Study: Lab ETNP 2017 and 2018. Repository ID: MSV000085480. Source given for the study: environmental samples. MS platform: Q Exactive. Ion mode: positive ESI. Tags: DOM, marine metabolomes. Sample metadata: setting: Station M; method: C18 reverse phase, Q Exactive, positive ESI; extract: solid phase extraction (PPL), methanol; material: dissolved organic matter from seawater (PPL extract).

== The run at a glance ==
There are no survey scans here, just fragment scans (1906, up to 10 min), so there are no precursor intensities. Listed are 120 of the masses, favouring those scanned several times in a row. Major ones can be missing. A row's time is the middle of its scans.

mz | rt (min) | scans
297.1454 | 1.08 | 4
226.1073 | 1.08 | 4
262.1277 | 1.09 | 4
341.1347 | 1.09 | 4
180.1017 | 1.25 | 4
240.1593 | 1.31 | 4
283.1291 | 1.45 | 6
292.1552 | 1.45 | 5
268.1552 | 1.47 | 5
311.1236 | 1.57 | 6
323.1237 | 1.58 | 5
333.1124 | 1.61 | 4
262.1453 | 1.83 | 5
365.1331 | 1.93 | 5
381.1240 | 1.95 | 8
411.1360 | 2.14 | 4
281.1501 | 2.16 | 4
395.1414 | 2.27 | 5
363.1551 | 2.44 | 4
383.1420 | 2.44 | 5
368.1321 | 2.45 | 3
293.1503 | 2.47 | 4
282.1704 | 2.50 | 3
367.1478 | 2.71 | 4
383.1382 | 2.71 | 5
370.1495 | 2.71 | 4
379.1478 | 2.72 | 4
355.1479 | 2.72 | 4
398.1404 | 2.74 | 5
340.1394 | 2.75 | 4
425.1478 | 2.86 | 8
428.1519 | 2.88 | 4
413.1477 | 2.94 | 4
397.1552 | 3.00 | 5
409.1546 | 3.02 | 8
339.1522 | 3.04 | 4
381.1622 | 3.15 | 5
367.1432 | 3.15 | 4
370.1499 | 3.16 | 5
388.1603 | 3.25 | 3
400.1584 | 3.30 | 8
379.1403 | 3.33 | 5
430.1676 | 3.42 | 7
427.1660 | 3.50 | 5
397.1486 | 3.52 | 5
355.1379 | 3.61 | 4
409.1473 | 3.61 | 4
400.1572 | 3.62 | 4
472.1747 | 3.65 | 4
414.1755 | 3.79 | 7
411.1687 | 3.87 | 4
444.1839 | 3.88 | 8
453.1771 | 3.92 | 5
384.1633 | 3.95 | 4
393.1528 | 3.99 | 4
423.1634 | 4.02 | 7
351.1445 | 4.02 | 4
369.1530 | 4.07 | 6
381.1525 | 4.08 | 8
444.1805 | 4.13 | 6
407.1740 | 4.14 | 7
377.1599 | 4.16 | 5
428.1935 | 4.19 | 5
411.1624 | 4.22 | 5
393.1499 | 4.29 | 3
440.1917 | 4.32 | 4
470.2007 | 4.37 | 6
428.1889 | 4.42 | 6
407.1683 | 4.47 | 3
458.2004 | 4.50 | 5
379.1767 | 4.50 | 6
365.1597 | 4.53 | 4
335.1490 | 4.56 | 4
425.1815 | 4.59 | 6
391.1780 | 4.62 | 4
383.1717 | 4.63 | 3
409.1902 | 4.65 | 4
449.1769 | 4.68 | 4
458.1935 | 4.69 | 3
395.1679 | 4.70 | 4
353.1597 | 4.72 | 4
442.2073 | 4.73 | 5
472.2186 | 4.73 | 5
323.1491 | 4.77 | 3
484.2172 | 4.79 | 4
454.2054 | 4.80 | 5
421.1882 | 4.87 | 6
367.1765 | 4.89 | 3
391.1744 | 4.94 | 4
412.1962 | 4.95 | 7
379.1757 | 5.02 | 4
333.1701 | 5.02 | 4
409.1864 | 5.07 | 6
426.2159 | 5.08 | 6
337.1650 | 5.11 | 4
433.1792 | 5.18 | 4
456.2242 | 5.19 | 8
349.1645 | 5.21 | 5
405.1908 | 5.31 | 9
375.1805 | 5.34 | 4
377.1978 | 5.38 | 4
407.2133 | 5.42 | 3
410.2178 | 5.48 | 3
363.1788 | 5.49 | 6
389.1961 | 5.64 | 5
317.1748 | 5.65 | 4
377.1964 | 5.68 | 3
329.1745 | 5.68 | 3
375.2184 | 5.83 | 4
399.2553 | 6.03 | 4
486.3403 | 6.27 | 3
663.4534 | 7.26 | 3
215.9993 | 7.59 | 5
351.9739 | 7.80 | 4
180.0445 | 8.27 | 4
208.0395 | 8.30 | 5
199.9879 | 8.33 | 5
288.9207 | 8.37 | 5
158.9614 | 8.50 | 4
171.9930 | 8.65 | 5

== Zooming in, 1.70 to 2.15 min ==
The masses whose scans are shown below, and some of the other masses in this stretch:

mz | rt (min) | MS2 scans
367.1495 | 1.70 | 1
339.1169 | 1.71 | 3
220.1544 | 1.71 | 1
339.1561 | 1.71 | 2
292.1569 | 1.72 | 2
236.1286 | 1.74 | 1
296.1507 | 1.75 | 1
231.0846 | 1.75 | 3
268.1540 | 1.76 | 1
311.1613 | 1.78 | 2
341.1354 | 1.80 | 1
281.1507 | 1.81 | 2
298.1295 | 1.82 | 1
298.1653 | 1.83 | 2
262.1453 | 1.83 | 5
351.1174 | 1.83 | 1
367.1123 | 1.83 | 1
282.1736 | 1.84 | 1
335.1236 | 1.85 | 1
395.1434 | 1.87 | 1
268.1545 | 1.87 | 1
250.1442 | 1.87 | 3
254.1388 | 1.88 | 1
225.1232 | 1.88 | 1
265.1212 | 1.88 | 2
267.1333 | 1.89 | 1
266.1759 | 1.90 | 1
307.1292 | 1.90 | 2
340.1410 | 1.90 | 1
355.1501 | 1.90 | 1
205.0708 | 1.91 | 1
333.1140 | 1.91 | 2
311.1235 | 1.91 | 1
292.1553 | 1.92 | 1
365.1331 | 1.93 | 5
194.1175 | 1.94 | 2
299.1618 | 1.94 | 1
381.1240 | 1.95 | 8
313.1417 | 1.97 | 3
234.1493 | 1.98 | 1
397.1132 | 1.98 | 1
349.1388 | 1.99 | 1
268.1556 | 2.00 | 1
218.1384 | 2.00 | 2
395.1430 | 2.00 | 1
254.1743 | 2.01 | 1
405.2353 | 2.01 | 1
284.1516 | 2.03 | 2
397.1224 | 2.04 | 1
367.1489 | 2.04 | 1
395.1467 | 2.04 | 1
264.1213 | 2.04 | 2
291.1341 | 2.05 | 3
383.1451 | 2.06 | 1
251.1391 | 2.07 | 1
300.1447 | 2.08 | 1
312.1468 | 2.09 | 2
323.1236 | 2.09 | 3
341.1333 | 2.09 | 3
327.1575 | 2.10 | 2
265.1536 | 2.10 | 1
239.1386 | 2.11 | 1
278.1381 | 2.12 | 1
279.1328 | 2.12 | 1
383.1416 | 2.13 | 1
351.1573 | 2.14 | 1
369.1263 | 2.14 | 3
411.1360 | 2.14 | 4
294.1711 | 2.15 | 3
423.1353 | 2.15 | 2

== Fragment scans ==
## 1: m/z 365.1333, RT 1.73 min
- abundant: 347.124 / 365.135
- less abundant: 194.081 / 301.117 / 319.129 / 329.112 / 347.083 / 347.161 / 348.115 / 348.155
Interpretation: Mass differences fit H2O to 347.124, 2 H2O to 329.112, CH2O2 + H2O to 301.117. No formula scored well. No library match.

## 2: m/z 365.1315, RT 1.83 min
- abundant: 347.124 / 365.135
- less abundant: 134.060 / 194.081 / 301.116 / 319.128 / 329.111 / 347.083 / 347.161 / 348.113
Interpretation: Mass differences fit 2 H2O to 329.111, CH2O2 + H2O to 301.116. No formula scored well. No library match.

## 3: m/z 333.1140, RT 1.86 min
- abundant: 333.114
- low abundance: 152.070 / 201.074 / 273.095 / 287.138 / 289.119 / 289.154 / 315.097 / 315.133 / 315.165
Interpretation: No formula scored well. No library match.

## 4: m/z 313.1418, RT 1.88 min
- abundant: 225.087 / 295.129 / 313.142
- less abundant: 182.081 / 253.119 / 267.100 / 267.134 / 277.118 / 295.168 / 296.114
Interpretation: Mass differences fit NH3 to 296.114, C2H6O to 267.100. No formula scored well. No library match.

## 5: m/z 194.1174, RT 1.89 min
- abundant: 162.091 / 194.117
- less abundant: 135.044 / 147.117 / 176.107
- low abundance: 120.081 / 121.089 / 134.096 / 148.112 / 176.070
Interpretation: Ion formula C11H16NO2+; adduct and structure open. Estimated probability 1.00.
Peak assignments:
  120.081 C8H10N+
  121.089 C8H11N+•
  134.096 C9H12N+
  135.044 C8H7O2+
  148.112 C10H14N+
  162.091 C10H12NO+
  176.107 C11H14NO+
  194.117 C11H16NO2+ precursor

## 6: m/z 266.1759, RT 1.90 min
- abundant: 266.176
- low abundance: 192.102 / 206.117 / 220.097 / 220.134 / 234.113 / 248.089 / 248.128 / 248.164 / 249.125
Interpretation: Ion formula probably C15H24NO3+. Estimated probability 0.58.
Peak assignments:
  192.102 C11H14NO2+
  206.117 C12H16NO2+
  220.134 C13H18NO2+
  248.164 C15H22NO2+
  266.176 C15H24NO3+ precursor

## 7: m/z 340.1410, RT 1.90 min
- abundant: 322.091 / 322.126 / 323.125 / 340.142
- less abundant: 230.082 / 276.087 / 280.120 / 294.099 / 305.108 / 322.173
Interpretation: Ion formula probably C16H22NO7+. Estimated probability 0.88.
Peak assignments:
  230.082 C13H12NO3+
  276.087 C14H14NO5+
  280.120 C14H18NO5+
  294.099 C14H16NO6+
  340.142 C16H22NO7+ precursor

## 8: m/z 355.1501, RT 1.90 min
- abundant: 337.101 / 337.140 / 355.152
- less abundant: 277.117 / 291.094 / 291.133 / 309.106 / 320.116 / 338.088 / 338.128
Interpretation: Mass differences fit H2O to 337.140, CH2O2 + H2O to 291.133. No formula scored well. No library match.

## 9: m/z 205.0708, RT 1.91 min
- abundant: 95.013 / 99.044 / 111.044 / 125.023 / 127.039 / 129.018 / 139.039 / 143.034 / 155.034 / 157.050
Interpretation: Ion formula C8H13O6+; adduct and structure open. Estimated probability 1.00.
Peak assignments:
  95.013 C5H3O2+
  99.044 C5H7O2+
  111.044 C6H7O2+
  125.023 C6H5O3+
  127.039 C6H7O3+
  129.018 C5H5O4+
  139.039 C7H7O3+
  143.034 C6H7O4+
  155.034 C7H7O4+
  157.050 C7H9O4+

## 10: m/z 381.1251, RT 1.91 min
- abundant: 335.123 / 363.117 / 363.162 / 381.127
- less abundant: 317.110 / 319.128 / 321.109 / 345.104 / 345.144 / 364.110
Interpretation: Mass differences fit 2 H2O to 345.104, CH2O2 + H2O to 317.110. No formula scored well. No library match.

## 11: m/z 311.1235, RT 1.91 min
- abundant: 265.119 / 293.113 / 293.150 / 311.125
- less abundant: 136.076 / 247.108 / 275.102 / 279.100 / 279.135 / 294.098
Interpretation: C14H19N2O6+; most likely C14H18N2O6 as [M+H]+. No structure assigned. Estimated probability 0.84.
Peak assignments:
  136.076 C8H10NO+
  247.108 C13H15N2O3+
  265.119 C13H17N2O4+
  275.102 C14H15N2O4+
  293.113 C14H17N2O5+
  294.098 C14H16NO6+
  311.125 C14H19N2O6+ precursor

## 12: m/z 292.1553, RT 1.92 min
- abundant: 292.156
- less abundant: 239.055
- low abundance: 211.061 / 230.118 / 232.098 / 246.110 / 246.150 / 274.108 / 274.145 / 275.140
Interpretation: Ion formula probably C16H22NO4+. Estimated probability 0.54.
Peak assignments:
  230.118 C14H16NO2+
  232.098 C13H14NO3+
  246.150 C15H20NO2+
  274.145 C16H20NO3+
  292.156 C16H22NO4+ precursor
Candidates for C16H21NO4 [M+H]+, with the chance of each:
  4-cyano-4-(3,4-dimethoxyphenyl)-5-methylhexanoic acid, COc1ccc(C(C#N)(CCC(=O)O)C(C)C)cc1OC 0.35
  something else 0.65

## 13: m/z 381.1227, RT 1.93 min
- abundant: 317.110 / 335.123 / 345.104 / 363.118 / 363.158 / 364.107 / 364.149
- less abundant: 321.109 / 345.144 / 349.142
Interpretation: No formula scored well. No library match.

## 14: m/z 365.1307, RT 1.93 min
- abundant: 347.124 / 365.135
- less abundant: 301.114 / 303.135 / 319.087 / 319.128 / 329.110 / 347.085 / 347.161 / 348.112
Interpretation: Mass differences fit 2 H2O to 329.110, CH2O2 + H2O to 301.114. No formula scored well. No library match.

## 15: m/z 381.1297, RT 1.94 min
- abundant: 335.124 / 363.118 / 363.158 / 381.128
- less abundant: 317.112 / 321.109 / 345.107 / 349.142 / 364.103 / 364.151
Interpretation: Likely metal adduct ion. Estimated probability 0.64.

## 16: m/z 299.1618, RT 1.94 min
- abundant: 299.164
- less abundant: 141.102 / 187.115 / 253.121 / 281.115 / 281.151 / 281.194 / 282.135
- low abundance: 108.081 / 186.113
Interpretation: Mass differences fit NH3 to 282.135, H2O to 281.151, C2H6O to 253.121. Fragments with one fitting formula: 141.102 C7H13N2O+, 108.081 C7H10N+. No formula scored well. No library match.

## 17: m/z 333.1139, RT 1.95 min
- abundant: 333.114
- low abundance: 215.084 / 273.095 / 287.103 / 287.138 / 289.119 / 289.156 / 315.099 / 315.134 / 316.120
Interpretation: No formula scored well. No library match.

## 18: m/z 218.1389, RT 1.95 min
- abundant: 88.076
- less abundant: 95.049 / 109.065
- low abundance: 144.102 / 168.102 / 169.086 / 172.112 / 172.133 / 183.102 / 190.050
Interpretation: Ion formula C10H20NO4+; adduct and structure open. Estimated probability 1.00.
Peak assignments:
  88.076 C4H10NO+
  95.049 C6H7O+
  109.065 C7H9O+
  183.102 C10H15O3+

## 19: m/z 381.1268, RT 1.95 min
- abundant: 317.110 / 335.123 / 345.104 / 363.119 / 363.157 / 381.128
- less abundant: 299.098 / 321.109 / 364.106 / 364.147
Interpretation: Mass differences fit 2 H2O to 345.104, CH2O2 + H2O to 317.110. No formula scored well. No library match.

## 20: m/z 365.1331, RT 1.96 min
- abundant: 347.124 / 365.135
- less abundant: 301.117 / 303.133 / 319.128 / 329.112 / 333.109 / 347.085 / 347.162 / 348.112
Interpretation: Ion formula probably C17H21N2O7+. Estimated probability 0.65.
Peak assignments:
  301.117 C13H19NO7+•
  303.133 C16H19N2O4+
  319.128 C16H19N2O5+
  333.109 C16H17N2O6+
  347.124 C17H19N2O6+
  365.135 C17H21N2O7+ precursor

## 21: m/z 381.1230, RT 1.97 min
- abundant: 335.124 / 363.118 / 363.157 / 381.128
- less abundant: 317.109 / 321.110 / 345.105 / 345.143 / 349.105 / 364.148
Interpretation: No formula scored well. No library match.

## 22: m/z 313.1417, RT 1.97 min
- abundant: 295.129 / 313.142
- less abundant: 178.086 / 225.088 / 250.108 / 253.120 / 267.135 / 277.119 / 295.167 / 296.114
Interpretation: Ion formula probably C17H22NaO4+. This ion alone may not settle the call.

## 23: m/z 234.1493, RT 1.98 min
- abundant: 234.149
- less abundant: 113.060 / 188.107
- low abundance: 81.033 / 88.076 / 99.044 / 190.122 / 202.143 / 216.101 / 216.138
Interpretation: Ion formula C14H20NO2+; adduct and structure open. Estimated probability 0.99.
Peak assignments:
  81.033 C5H5O+
  88.076 C4H10NO+
  99.044 C5H7O2+
  113.060 C6H9O2+
  188.107 C12H14NO+
  216.138 C14H18NO+
  234.149 C14H20NO2+ precursor

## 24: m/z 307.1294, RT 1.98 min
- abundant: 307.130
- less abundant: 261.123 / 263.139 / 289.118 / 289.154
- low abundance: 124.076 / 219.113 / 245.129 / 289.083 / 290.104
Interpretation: Ion formula C15H19N2O5+; adduct and structure open. Estimated probability 1.00.
Peak assignments:
  124.076 C7H10NO+
  219.113 C12H15N2O2+
  245.129 C14H17N2O2+
  261.123 C14H17N2O3+
  263.139 C14H19N2O3+
  289.118 C15H17N2O4+
  307.130 C15H19N2O5+ precursor

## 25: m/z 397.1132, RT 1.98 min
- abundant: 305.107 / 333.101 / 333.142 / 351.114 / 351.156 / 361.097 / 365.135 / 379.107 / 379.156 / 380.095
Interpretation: Ion formula probably C18H21O10+.

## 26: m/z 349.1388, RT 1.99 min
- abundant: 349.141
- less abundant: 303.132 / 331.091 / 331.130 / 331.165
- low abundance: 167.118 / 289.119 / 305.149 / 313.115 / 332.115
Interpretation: Ion formula probably C17H21N2O6+.

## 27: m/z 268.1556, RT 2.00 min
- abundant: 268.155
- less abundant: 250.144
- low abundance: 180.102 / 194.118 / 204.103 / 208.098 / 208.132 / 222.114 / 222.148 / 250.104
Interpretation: Ion formula probably C14H22NO4+. Estimated probability 0.80.
Peak assignments:
  180.102 C10H14NO2+
  194.118 C11H16NO2+
  204.103 C12H14NO2+
  208.098 C11H14NO3+
  222.114 C12H16NO3+
  222.148 C13H20NO2+
  250.144 C14H20NO3+
  268.155 C14H22NO4+ precursor

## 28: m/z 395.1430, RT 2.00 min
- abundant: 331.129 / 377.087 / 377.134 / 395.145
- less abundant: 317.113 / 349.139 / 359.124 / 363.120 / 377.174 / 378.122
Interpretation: Ion formula probably C18H23N2O8+. A better scan would help confirm this. Estimated probability 0.61.
Peak assignments:
  317.113 C16H17N2O5+
  331.129 C17H19N2O5+
  349.139 C17H21N2O6+
  359.124 C18H19N2O6+
  363.120 C17H19N2O7+
  377.134 C18H21N2O7+
  395.145 C18H23N2O8+ precursor

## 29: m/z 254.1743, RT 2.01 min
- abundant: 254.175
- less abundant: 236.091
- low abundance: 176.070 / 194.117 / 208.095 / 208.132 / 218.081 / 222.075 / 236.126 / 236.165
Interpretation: Ion formula probably C14H24NO3+. This ion alone may not settle the call.

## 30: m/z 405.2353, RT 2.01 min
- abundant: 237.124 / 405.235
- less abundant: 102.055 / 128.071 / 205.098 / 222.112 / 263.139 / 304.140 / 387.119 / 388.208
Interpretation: Mass differences fit NH3 to 388.208. Tentative formulas, best first: C17H33N4O7+, score 0.53; C20H34N2NaO5+, score 0.42. If right, neutral C17H32N4O7, [M+H]+. Assuming C17H33N4O7+: fragment formulas: 388.208 C17H30N3O7+, 304.140 C13H22NO7+, 263.139 C14H19N2O3+, 222.112 C12H16NO3+, 128.071 C6H10NO2+, 102.055 C4H8NO2+. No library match.

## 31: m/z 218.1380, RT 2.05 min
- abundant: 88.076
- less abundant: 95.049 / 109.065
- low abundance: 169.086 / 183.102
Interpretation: Ion formula C10H20NO4+; adduct and structure open. Estimated probability 1.00.
Peak assignments:
  88.076 C4H10NO+
  95.049 C6H7O+
  109.065 C7H9O+

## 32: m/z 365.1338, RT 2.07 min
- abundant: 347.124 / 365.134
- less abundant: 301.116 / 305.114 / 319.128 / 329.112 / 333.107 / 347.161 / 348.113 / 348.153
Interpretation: Ion formula probably C17H21N2O7+. Estimated probability 0.65.
Peak assignments:
  301.116 C13H19NO7+•
  305.114 C15H17N2O5+
  319.128 C16H19N2O5+
  333.107 C16H17N2O6+
  347.124 C17H19N2O6+
  365.134 C17H21N2O7+ precursor

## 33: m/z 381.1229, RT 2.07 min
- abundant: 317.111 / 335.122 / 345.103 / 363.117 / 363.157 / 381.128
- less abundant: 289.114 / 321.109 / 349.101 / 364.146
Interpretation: Mass differences fit 2 H2O to 345.103. No formula scored well. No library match.

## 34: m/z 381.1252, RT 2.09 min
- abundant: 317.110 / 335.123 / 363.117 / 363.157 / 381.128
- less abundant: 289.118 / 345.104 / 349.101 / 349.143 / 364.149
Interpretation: Mass differences fit 2 H2O to 345.104, CH2O2 + H2O to 317.110. No formula scored well. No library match.

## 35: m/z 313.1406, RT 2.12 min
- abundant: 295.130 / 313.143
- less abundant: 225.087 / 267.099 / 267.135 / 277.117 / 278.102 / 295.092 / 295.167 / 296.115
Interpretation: Mass differences fit NH3 to 296.115, H2O to 295.130, CH2O2 to 267.135, C2H6O to 267.099. No formula scored well. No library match.

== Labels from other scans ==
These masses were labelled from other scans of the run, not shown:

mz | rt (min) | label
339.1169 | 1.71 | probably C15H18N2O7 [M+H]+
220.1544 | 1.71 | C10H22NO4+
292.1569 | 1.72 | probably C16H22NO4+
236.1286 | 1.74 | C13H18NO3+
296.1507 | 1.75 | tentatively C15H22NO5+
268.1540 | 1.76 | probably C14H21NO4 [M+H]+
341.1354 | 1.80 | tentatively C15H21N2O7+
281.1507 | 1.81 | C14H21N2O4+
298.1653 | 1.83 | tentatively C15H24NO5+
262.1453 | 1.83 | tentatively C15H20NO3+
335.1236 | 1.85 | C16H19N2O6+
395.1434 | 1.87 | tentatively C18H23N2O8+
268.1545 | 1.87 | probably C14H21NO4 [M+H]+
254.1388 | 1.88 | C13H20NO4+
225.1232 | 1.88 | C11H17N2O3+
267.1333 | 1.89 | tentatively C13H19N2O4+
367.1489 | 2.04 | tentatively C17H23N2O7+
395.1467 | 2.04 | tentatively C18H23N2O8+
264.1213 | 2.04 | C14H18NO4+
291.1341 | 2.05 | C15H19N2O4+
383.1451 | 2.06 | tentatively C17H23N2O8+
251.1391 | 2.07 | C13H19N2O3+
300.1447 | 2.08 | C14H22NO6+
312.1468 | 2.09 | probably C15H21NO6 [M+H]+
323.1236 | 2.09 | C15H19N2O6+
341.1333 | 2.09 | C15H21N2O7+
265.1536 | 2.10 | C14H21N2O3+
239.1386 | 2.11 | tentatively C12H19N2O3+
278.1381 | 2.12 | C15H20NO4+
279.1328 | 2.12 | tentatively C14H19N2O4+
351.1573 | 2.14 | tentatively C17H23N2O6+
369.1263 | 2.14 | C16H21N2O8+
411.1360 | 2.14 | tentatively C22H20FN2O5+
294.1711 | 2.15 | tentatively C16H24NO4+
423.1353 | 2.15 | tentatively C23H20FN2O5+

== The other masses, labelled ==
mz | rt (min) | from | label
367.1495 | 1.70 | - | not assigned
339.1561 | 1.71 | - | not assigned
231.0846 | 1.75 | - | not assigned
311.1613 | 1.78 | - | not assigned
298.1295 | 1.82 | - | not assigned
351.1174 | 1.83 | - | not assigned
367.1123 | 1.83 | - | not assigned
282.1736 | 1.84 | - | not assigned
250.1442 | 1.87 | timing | probably [M+H-H2O]+ of the molecule that gives 268.1545 (C14H21NO4)
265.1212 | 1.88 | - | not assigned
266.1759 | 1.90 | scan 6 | tentatively C15H24NO3+
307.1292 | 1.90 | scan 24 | C15H19N2O5+
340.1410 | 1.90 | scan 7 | tentatively C16H22NO7+
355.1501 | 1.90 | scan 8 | not assigned
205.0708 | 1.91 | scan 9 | C8H13O6+
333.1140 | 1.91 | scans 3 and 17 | not assigned
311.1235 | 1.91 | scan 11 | probably C14H18N2O6 [M+H]+
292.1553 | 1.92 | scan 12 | tentatively C16H22NO4+
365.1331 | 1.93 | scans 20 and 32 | tentatively C17H21N2O7+
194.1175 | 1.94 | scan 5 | C11H16NO2+
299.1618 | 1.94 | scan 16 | not assigned
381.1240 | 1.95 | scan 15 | probably a metal adduct ion
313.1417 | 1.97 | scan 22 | tentatively C17H22NaO4+
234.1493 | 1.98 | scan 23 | C14H20NO2+
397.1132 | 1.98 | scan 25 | tentatively C18H21O10+
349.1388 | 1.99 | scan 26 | tentatively C17H21N2O6+
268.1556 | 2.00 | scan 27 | tentatively C14H22NO4+
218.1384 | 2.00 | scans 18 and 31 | C10H20NO4+
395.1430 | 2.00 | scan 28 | tentatively C18H23N2O8+
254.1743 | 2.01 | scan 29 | tentatively C14H24NO3+
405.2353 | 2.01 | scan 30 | not assigned
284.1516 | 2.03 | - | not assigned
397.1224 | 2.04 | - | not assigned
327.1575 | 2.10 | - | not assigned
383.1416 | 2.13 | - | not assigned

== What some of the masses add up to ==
- At 1.87 min, 2 masses probably come from one molecule, C14H21NO4: 268.1545 [M+H]+ and 250.1442 [M+H-H2O]+.